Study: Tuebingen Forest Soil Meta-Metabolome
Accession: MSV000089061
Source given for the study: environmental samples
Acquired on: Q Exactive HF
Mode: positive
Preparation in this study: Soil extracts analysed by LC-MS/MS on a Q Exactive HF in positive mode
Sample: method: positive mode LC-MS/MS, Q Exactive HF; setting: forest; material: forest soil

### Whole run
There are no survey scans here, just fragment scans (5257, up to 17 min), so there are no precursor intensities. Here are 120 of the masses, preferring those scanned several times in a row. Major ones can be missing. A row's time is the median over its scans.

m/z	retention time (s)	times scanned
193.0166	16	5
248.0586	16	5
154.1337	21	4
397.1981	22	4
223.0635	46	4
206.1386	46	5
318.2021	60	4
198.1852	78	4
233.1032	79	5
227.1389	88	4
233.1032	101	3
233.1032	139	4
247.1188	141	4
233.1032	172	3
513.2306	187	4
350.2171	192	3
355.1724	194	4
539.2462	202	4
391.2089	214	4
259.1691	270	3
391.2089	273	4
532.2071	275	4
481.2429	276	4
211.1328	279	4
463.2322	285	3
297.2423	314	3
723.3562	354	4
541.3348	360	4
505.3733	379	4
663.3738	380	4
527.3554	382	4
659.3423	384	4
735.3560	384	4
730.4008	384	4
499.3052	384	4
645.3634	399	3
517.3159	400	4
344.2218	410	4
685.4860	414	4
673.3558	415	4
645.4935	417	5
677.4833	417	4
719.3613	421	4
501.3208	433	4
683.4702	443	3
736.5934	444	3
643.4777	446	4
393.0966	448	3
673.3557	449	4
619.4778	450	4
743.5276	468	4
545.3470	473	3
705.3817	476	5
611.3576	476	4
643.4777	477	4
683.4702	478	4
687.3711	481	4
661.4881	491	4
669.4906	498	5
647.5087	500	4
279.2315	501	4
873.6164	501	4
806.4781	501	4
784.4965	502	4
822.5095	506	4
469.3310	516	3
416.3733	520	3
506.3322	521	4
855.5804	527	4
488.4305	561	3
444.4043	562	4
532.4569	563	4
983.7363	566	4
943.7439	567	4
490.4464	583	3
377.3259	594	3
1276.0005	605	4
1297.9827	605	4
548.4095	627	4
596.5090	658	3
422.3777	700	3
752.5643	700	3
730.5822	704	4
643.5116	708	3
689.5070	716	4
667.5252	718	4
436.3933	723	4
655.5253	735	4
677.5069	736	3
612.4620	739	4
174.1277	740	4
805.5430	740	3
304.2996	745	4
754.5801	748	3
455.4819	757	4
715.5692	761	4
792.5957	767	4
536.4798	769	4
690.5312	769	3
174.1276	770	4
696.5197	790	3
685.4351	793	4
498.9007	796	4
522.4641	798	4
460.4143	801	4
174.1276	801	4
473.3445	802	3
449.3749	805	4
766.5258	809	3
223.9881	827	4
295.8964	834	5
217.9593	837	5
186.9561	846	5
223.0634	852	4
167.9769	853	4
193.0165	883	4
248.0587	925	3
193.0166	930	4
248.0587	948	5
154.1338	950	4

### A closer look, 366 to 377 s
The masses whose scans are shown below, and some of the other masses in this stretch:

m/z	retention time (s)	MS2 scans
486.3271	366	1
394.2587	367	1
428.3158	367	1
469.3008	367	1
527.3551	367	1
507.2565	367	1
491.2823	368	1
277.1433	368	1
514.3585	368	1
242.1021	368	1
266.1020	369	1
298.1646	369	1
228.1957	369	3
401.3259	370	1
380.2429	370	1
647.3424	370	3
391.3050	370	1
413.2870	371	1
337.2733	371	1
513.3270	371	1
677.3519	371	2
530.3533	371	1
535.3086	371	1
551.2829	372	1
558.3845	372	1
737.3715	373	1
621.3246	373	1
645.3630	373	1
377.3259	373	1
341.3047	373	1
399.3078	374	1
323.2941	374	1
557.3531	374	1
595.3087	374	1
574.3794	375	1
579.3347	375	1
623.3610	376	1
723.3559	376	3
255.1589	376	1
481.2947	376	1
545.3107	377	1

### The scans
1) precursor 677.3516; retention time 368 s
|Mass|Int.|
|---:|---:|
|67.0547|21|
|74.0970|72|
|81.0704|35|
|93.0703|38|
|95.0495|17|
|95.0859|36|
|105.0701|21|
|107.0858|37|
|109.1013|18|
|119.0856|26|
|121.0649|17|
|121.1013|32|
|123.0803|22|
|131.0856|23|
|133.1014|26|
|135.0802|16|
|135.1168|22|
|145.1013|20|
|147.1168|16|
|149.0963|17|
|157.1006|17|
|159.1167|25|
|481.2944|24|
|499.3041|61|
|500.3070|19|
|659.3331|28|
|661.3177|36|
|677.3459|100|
By mass alone: 149.0963 C10H13O+, 135.0802 C9H11O+, 123.0803 C8H11O+, 121.0649 C8H9O+, 119.0856 C9H11+, 109.1013 C8H13+, 107.0858 C8H11+, 105.0701 C8H9+, 95.0859 C7H11+, 95.0495 C6H7O+, 93.0703 C7H9+, 81.0704 C6H9+, 67.0547 C5H7+. No confident formula. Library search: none.

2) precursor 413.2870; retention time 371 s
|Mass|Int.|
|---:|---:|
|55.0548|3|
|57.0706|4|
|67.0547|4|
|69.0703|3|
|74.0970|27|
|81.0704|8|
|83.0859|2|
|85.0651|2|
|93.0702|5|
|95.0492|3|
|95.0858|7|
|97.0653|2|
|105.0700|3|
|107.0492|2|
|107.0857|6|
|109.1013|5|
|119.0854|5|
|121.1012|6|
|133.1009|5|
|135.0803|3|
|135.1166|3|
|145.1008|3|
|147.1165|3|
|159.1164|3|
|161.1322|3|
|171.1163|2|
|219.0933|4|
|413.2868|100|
Likely formula C21H42O6 ([M+Na]+, ion C21H42NaO6+). Another ion of the same compound would help confirm this.
Fragment ions:
55.0548 C4H7+
57.0706 C4H9+
67.0547 C5H7+
69.0703 C5H9+
81.0704 C6H9+
83.0859 C6H11+
85.0651 C5H9O+
93.0702 C7H9+
95.0492 C6H7O+
95.0858 C7H11+
97.0653 C6H9O+
105.0700 C8H9+
107.0492 C7H7O+
107.0857 C8H11+
109.1013 C8H13+
119.0854 C9H11+
135.0803 C9H11O+
161.1322 C12H17+
171.1163 C13H15+
413.2868 C21H42NaO6+ precursor

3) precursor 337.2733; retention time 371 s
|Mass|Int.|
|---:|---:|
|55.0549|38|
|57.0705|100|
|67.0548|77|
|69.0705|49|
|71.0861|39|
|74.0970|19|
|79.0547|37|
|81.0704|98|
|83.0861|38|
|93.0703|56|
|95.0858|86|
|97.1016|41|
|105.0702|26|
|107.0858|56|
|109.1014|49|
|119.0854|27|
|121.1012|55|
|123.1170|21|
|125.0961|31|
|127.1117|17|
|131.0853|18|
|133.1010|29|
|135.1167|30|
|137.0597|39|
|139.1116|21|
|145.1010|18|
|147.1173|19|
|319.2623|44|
Tentatively the lipid MG 18:2 (C21H38O4, [M+H-H2O]+).
Fragment ions:
55.0549 C4H7+
57.0705 C4H9+
67.0548 C5H7+
69.0705 C5H9+
71.0861 C5H11+
79.0547 C6H7+
81.0704 C6H9+
83.0861 C6H11+
93.0703 C7H9+
95.0858 C7H11+
97.1016 C7H13+
105.0702 C8H9+
107.0858 C8H11+
109.1014 C8H13+
119.0854 C9H11+
125.0961 C8H13O+
127.1117 C8H15O+
137.0597 C8H9O2+
139.1116 C9H15O+

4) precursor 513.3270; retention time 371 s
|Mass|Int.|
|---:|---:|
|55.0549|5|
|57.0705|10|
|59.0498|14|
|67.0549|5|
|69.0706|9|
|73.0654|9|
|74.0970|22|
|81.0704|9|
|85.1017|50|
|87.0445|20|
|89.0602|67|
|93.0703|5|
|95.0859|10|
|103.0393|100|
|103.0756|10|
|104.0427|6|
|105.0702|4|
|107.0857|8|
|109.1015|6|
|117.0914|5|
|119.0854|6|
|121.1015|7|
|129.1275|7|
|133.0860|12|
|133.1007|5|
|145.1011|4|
Composition C24H49O11+; not identified further. Another ion of the same compound would help confirm this.
Fragment ions:
55.0549 C4H7+
57.0705 C4H9+
59.0498 C3H7O+
67.0549 C5H7+
69.0706 C5H9+
73.0654 C4H9O+
81.0704 C6H9+
85.1017 C6H13+
87.0445 C4H7O2+
89.0602 C4H9O2+
93.0703 C7H9+
95.0859 C7H11+
103.0393 C4H7O3+
103.0756 C5H11O2+
105.0702 C8H9+
107.0857 C8H11+
109.1015 C8H13+
117.0914 C6H13O2+
119.0854 C9H11+
129.1275 C8H17O+

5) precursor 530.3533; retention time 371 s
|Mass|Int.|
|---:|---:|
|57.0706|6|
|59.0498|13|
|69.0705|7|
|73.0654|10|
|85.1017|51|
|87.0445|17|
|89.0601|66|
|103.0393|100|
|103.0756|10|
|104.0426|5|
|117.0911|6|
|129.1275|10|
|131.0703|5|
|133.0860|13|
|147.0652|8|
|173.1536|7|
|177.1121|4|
Likely formula C24H48O11 ([M+NH4]+, ion C24H52NO11+).
Fragment ions:
57.0706 C4H9+
59.0498 C3H7O+
69.0705 C5H9+
73.0654 C4H9O+
85.1017 C6H13+
87.0445 C4H7O2+
89.0601 C4H9O2+
103.0393 C4H7O3+
103.0756 C5H11O2+
117.0911 C6H13O2+
129.1275 C8H17O+
131.0703 C6H11O3+
147.0652 C6H11O4+
173.1536 C10H21O2+
177.1121 C8H17O4+
Structure candidates for C24H48O11 [M+NH4]+, most likely first:
CCCCCCOCCOCCOCCOCCOCCOCCOCCOCCOCC(=O)O, p=43%
something else, p=57%

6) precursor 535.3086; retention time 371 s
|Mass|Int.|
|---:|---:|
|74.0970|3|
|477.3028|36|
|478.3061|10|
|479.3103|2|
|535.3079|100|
Comes out with scan 5, and together they fit one molecule, C24H48O11, as [M+NH4]+ there and [M+Na]+ here. That would make the ion C24H48NaO11+.
Fragment ions:
477.3028 C22H46NaO9+ (C2H2O2 lost)
535.3079 C24H48NaO11+ precursor

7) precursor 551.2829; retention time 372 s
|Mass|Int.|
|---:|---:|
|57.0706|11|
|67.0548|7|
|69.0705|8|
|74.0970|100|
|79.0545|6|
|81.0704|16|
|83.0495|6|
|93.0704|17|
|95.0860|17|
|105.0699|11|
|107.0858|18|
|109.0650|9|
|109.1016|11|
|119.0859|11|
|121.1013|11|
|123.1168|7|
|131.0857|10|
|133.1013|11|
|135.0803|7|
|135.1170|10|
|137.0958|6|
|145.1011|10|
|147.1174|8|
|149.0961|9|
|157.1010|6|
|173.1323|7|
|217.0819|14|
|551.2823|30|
Elutes with scan 5, and the two masses fit one molecule, C24H48O11, as [M+NH4]+ there and [M+K]+ here. So this ion is probably C24H48KO11+.
Fragment ions:
57.0706 C4H9+
67.0548 C5H7+
69.0705 C5H9+
79.0545 C6H7+
81.0704 C6H9+
83.0495 C5H7O+
93.0704 C7H9+
95.0860 C7H11+
105.0699 C8H9+
107.0858 C8H11+
109.0650 C7H9O+
109.1016 C8H13+
119.0859 C9H11+
135.0803 C9H11O+
137.0958 C9H13O+
149.0961 C10H13O+
157.1010 C12H13+
173.1323 C13H17+
551.2823 C24H48KO11+ precursor

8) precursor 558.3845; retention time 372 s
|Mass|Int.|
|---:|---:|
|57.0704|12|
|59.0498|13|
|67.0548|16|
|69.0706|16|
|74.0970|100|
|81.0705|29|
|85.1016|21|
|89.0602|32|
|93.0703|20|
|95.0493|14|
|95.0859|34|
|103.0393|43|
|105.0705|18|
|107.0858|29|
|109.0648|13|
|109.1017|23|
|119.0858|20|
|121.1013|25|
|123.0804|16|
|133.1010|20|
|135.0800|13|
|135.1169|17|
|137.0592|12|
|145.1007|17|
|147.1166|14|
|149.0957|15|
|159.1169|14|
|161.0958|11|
By mass alone: 161.0958 C11H13O+, 123.0804 C8H11O+, 119.0858 C9H11+, 109.1017 C8H13+, 109.0648 C7H9O+, 107.0858 C8H11+, 103.0393 C4H7O3+, 95.0859 C7H11+, 95.0493 C6H7O+, 93.0703 C7H9+, 89.0602 C4H9O2+, 85.1016 C6H13+, 57.0704 C4H9+. No confident formula. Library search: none.

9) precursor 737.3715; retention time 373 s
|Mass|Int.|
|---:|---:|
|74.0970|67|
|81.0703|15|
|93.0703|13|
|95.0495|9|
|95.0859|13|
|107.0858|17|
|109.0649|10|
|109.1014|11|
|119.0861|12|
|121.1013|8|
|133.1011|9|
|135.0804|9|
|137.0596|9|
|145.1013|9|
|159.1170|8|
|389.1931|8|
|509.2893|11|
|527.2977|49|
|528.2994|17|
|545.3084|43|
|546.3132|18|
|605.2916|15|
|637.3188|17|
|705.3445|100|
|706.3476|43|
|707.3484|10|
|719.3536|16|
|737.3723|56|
Best ion formula, uncertain: C36H58NaO14+.
Fragment ions:
81.0703 C6H9+
93.0703 C7H9+
95.0495 C6H7O+
95.0859 C7H11+
107.0858 C8H11+
109.0649 C7H9O+
109.1014 C8H13+
119.0861 C9H11+
135.0804 C9H11O+
137.0596 C8H9O2+
389.1931 C20H30NaO6+
509.2893 C29H42NaO6+
527.2977 C29H44NaO7+
545.3084 C29H46NaO8+
637.3188 C31H50NaO12+
705.3445 C35H54NaO13+ (CH4O lost)
737.3723 C36H58NaO14+ precursor

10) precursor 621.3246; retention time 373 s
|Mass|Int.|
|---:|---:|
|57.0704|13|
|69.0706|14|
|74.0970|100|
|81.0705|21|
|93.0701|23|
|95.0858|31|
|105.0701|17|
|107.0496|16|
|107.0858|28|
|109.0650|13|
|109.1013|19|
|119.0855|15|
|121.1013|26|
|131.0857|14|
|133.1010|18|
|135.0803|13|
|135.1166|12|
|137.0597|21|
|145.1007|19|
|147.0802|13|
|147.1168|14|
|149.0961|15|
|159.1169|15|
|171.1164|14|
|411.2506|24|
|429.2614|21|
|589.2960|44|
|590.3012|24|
By mass alone: 149.0961 C10H13O+, 147.0802 C10H11O+, 135.0803 C9H11O+, 119.0855 C9H11+, 109.1013 C8H13+, 109.0650 C7H9O+, 107.0858 C8H11+, 107.0496 C7H7O+, 105.0701 C8H9+, 95.0858 C7H11+, 93.0701 C7H9+, 57.0704 C4H9+. No confident formula. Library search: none.

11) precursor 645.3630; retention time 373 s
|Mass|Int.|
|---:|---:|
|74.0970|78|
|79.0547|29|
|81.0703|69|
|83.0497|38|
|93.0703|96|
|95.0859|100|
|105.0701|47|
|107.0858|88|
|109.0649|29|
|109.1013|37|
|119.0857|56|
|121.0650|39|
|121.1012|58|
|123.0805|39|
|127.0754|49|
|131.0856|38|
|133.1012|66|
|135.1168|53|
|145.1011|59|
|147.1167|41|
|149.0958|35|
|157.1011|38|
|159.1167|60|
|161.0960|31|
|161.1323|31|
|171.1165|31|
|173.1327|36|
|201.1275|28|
By mass alone: 173.1327 C13H17+, 161.1323 C12H17+, 157.1011 C12H13+, 149.0958 C10H13O+, 127.0754 C7H11O2+, 123.0805 C8H11O+, 121.0650 C8H9O+, 119.0857 C9H11+, 109.1013 C8H13+, 109.0649 C7H9O+, 107.0858 C8H11+, 105.0701 C8H9+, 95.0859 C7H11+, 93.0703 C7H9+, 83.0497 C5H7O+, 81.0703 C6H9+, 79.0547 C6H7+. No confident formula. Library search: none.

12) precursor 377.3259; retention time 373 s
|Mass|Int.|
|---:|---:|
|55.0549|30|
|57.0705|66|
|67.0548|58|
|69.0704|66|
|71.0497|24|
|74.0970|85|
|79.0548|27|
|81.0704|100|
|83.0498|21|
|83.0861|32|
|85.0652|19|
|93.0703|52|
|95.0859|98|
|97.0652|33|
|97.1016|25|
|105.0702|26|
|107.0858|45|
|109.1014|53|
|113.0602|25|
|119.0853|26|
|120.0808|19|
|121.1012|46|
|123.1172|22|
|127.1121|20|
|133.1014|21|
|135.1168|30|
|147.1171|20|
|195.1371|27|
By mass alone: 127.1121 C8H15O+, 120.0808 C8H10N+, 119.0853 C9H11+, 113.0602 C6H9O2+, 109.1014 C8H13+, 107.0858 C8H11+, 105.0702 C8H9+, 97.1016 C7H13+, 97.0652 C6H9O+, 95.0859 C7H11+, 93.0703 C7H9+, 85.0652 C5H9O+, 81.0704 C6H9+. No confident formula. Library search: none.

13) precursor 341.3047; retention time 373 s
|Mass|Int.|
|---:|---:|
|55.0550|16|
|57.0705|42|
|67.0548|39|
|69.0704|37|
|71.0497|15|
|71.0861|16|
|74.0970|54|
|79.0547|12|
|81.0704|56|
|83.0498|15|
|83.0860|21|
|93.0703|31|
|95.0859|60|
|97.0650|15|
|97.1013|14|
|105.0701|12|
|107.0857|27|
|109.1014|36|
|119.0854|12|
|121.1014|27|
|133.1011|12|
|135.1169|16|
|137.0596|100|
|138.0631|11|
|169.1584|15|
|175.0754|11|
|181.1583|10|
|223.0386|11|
Likely formula C21H40O3 ([M+H]+, ion C21H41O3+).
Fragment ions:
55.0550 C4H7+
57.0705 C4H9+
67.0548 C5H7+
69.0704 C5H9+
71.0497 C4H7O+
71.0861 C5H11+
79.0547 C6H7+
81.0704 C6H9+
83.0498 C5H7O+
83.0860 C6H11+
93.0703 C7H9+
95.0859 C7H11+
97.0650 C6H9O+
97.1013 C7H13+
105.0701 C8H9+
107.0857 C8H11+
109.1014 C8H13+
119.0854 C9H11+
169.1584 C11H21O+
181.1583 C12H21O+

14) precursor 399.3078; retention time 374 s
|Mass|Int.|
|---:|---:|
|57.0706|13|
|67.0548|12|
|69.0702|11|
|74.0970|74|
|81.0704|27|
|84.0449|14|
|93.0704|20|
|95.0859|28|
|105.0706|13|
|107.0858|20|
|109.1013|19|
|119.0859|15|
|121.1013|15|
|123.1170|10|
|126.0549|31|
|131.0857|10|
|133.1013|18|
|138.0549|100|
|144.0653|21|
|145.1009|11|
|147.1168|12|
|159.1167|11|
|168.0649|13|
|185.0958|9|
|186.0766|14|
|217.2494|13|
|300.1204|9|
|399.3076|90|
Best ion formula, uncertain: C21H44NaO5+. Another ion of the same compound would help confirm this.

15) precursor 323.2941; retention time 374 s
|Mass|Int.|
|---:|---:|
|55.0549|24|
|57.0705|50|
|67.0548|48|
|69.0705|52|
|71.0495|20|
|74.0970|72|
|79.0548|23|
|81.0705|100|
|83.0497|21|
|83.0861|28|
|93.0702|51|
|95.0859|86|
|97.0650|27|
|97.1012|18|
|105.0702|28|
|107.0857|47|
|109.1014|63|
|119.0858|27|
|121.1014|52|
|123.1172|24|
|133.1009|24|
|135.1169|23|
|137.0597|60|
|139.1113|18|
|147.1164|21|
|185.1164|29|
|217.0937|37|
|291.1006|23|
By mass alone: 119.0858 C9H11+, 109.1014 C8H13+, 107.0857 C8H11+, 105.0702 C8H9+, 97.1012 C7H13+, 97.0650 C6H9O+, 95.0859 C7H11+, 93.0702 C7H9+, 71.0495 C4H7O+. No confident formula. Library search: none.

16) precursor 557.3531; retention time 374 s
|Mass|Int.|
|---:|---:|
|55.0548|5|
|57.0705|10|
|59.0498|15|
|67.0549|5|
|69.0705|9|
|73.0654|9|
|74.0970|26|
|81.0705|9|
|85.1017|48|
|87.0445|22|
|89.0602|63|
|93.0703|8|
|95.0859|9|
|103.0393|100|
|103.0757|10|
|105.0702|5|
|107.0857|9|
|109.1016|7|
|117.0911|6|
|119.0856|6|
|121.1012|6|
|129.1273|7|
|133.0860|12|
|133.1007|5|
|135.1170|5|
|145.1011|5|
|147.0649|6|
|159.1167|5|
Best ion formula, uncertain: C26H53O12+.
Fragment ions:
55.0548 C4H7+
57.0705 C4H9+
59.0498 C3H7O+
67.0549 C5H7+
69.0705 C5H9+
73.0654 C4H9O+
81.0705 C6H9+
85.1017 C6H13+
87.0445 C4H7O2+
89.0602 C4H9O2+
93.0703 C7H9+
95.0859 C7H11+
103.0393 C4H7O3+
103.0757 C5H11O2+
105.0702 C8H9+
107.0857 C8H11+
109.1016 C8H13+
117.0911 C6H13O2+
119.0856 C9H11+
129.1273 C8H17O+
147.0649 C6H11O4+
Structure candidates for C26H52O12 [M+H]+, most likely first:
CCCCCCOCCOCCOCCOCCOCCOCCOCCOCCOCCOCC(=O)O, p=10%
something else, p=90%

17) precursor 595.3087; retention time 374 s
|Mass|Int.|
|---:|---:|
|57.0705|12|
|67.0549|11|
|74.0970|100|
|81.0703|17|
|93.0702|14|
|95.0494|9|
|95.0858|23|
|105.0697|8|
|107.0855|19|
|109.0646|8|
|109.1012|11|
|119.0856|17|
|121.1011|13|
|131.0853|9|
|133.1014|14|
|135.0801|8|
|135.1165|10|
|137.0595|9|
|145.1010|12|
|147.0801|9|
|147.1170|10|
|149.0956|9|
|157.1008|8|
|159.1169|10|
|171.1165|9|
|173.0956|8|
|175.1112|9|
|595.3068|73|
Likely formula C26H52O12 ([M+K]+, ion C26H52KO12+). Another ion of the same compound would help confirm this.
Fragment ions:
57.0705 C4H9+
67.0549 C5H7+
81.0703 C6H9+
93.0702 C7H9+
95.0494 C6H7O+
95.0858 C7H11+
105.0697 C8H9+
107.0855 C8H11+
109.0646 C7H9O+
109.1012 C8H13+
119.0856 C9H11+
135.0801 C9H11O+
137.0595 C8H9O2+
147.0801 C10H11O+
149.0956 C10H13O+
157.1008 C12H13+
171.1165 C13H15+
173.0956 C12H13O+
175.1112 C12H15O+
595.3068 C26H52KO12+ precursor

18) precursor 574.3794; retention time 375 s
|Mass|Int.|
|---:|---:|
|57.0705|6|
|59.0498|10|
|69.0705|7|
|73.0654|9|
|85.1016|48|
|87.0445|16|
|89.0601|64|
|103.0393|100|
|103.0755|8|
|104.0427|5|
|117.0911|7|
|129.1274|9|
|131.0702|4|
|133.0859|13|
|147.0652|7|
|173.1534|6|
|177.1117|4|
Appears at about the same time as scan 17, and the two masses fit one molecule, C26H52O12, as [M+K]+ there and [M+NH4]+ here. Tentatively CCCCCCOCCOCCOCCOCCOCCOCCOCCOCCOCCOCC(=O)O or a related isomer (C26H52O12, [M+NH4]+).
Fragment ions:
57.0705 C4H9+
59.0498 C3H7O+
69.0705 C5H9+
73.0654 C4H9O+
85.1016 C6H13+
87.0445 C4H7O2+
89.0601 C4H9O2+
103.0393 C4H7O3+
103.0755 C5H11O2+
117.0911 C6H13O2+
129.1274 C8H17O+
131.0702 C6H11O3+
147.0652 C6H11O4+
173.1534 C10H21O2+
177.1117 C8H17O4+
Structure candidates for C26H52O12 [M+NH4]+, most likely first:
CCCCCCOCCOCCOCCOCCOCCOCCOCCOCCOCCOCC(=O)O, p=42%
something else, p=58%

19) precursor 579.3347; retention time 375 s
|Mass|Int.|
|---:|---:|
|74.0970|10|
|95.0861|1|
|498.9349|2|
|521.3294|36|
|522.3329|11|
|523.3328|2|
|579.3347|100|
Elutes with scan 18, and together they fit one molecule, C26H52O12, as [M+NH4]+ there and [M+Na]+ here. The ion is then C26H52NaO12+.
Fragment ions:
95.0861 C7H11+
521.3294 C24H50NaO10+ (C2H2O2 lost)
579.3347 C26H52NaO12+ precursor

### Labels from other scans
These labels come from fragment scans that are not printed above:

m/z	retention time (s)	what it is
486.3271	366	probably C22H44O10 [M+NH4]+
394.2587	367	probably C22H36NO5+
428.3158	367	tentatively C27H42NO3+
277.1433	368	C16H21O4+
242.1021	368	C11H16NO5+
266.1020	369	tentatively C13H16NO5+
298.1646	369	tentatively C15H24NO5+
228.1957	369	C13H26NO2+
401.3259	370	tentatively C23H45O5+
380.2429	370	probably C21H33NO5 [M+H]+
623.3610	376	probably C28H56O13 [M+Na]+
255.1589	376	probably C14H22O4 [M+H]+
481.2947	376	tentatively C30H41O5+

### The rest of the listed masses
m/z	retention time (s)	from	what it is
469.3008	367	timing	probably [M+H]+ of the molecule that gives 486.3271 (C22H44O10)
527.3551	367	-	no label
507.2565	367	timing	probably [M+K]+ of the molecule that gives 486.3271 (C22H44O10)
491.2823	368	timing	probably [M+Na]+ of the molecule that gives 486.3271 (C22H44O10)
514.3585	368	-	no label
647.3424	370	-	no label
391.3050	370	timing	probably [M+H]+ of the molecule that gives 413.2870 (C21H42O6)
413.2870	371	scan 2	probably C21H42O6 [M+Na]+
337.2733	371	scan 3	tentatively MG 18:2, C21H38O4 [M+H-H2O]+
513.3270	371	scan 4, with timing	probably [M+H]+ of the molecule that gives 530.3533 (C24H48O11)
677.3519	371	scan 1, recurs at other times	no label (perhaps background, or a peak's tail)
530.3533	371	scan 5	probably C24H48O11 [M+NH4]+
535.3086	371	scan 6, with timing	probably [M+Na]+ of the molecule that gives 530.3533 (C24H48O11)
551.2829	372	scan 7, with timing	probably [M+K]+ of the molecule that gives 530.3533 (C24H48O11)
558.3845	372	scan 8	no label
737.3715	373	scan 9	tentatively C36H58NaO14+
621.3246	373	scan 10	no label
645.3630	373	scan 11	no label
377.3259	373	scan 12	no label
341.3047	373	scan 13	probably C21H40O3 [M+H]+
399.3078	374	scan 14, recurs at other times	tentatively C21H44NaO5+ (perhaps background, or a peak's tail)
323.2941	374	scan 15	no label
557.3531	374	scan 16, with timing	probably [M+H]+ of the molecule that gives 574.3794 (tentatively CCCCCCOCCOCCOCCOCCOCCOCCOCCOCCOCCOCC(=O)O or an isomer), usually a lab contaminant
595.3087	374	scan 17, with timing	probably [M+K]+ of the molecule that gives 574.3794 (tentatively CCCCCCOCCOCCOCCOCCOCCOCCOCCOCCOCCOCC(=O)O or an isomer), usually a lab contaminant
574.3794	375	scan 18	tentatively CCCCCCOCCOCCOCCOCCOCCOCCOCCOCCOCCOCC(=O)O or an isomer, C26H52O12 [M+NH4]+, usually a lab contaminant
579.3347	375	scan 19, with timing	probably [M+Na]+ of the molecule that gives 574.3794 (tentatively CCCCCCOCCOCCOCCOCCOCCOCCOCCOCCOCCOCC(=O)O or an isomer), usually a lab contaminant
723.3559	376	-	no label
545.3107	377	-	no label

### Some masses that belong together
- At 366 s, 4 masses probably come from one molecule, C22H44O10: 486.3271 [M+NH4]+, 469.3008 [M+H]+, 491.2823 [M+Na]+ and 507.2565 [M+K]+.
- At 371 s, 2 masses probably come from one molecule, C21H42O6: 413.2870 [M+Na]+ and 391.3050 [M+H]+.
- At 371 s, 4 masses probably come from one molecule, C24H48O11: 530.3533 [M+NH4]+, 513.3270 [M+H]+, 535.3086 [M+Na]+ and 551.2829 [M+K]+.
- At 375 s, 4 masses probably come from one molecule, tentatively CCCCCCOCCOCCOCCOCCOCCOCCOCCOCCOCCOCC(=O)O or an isomer (C26H52O12), usually a lab contaminant: 574.3794 [M+NH4]+, 557.3531 [M+H]+, 579.3347 [M+Na]+ and 595.3087 [M+K]+.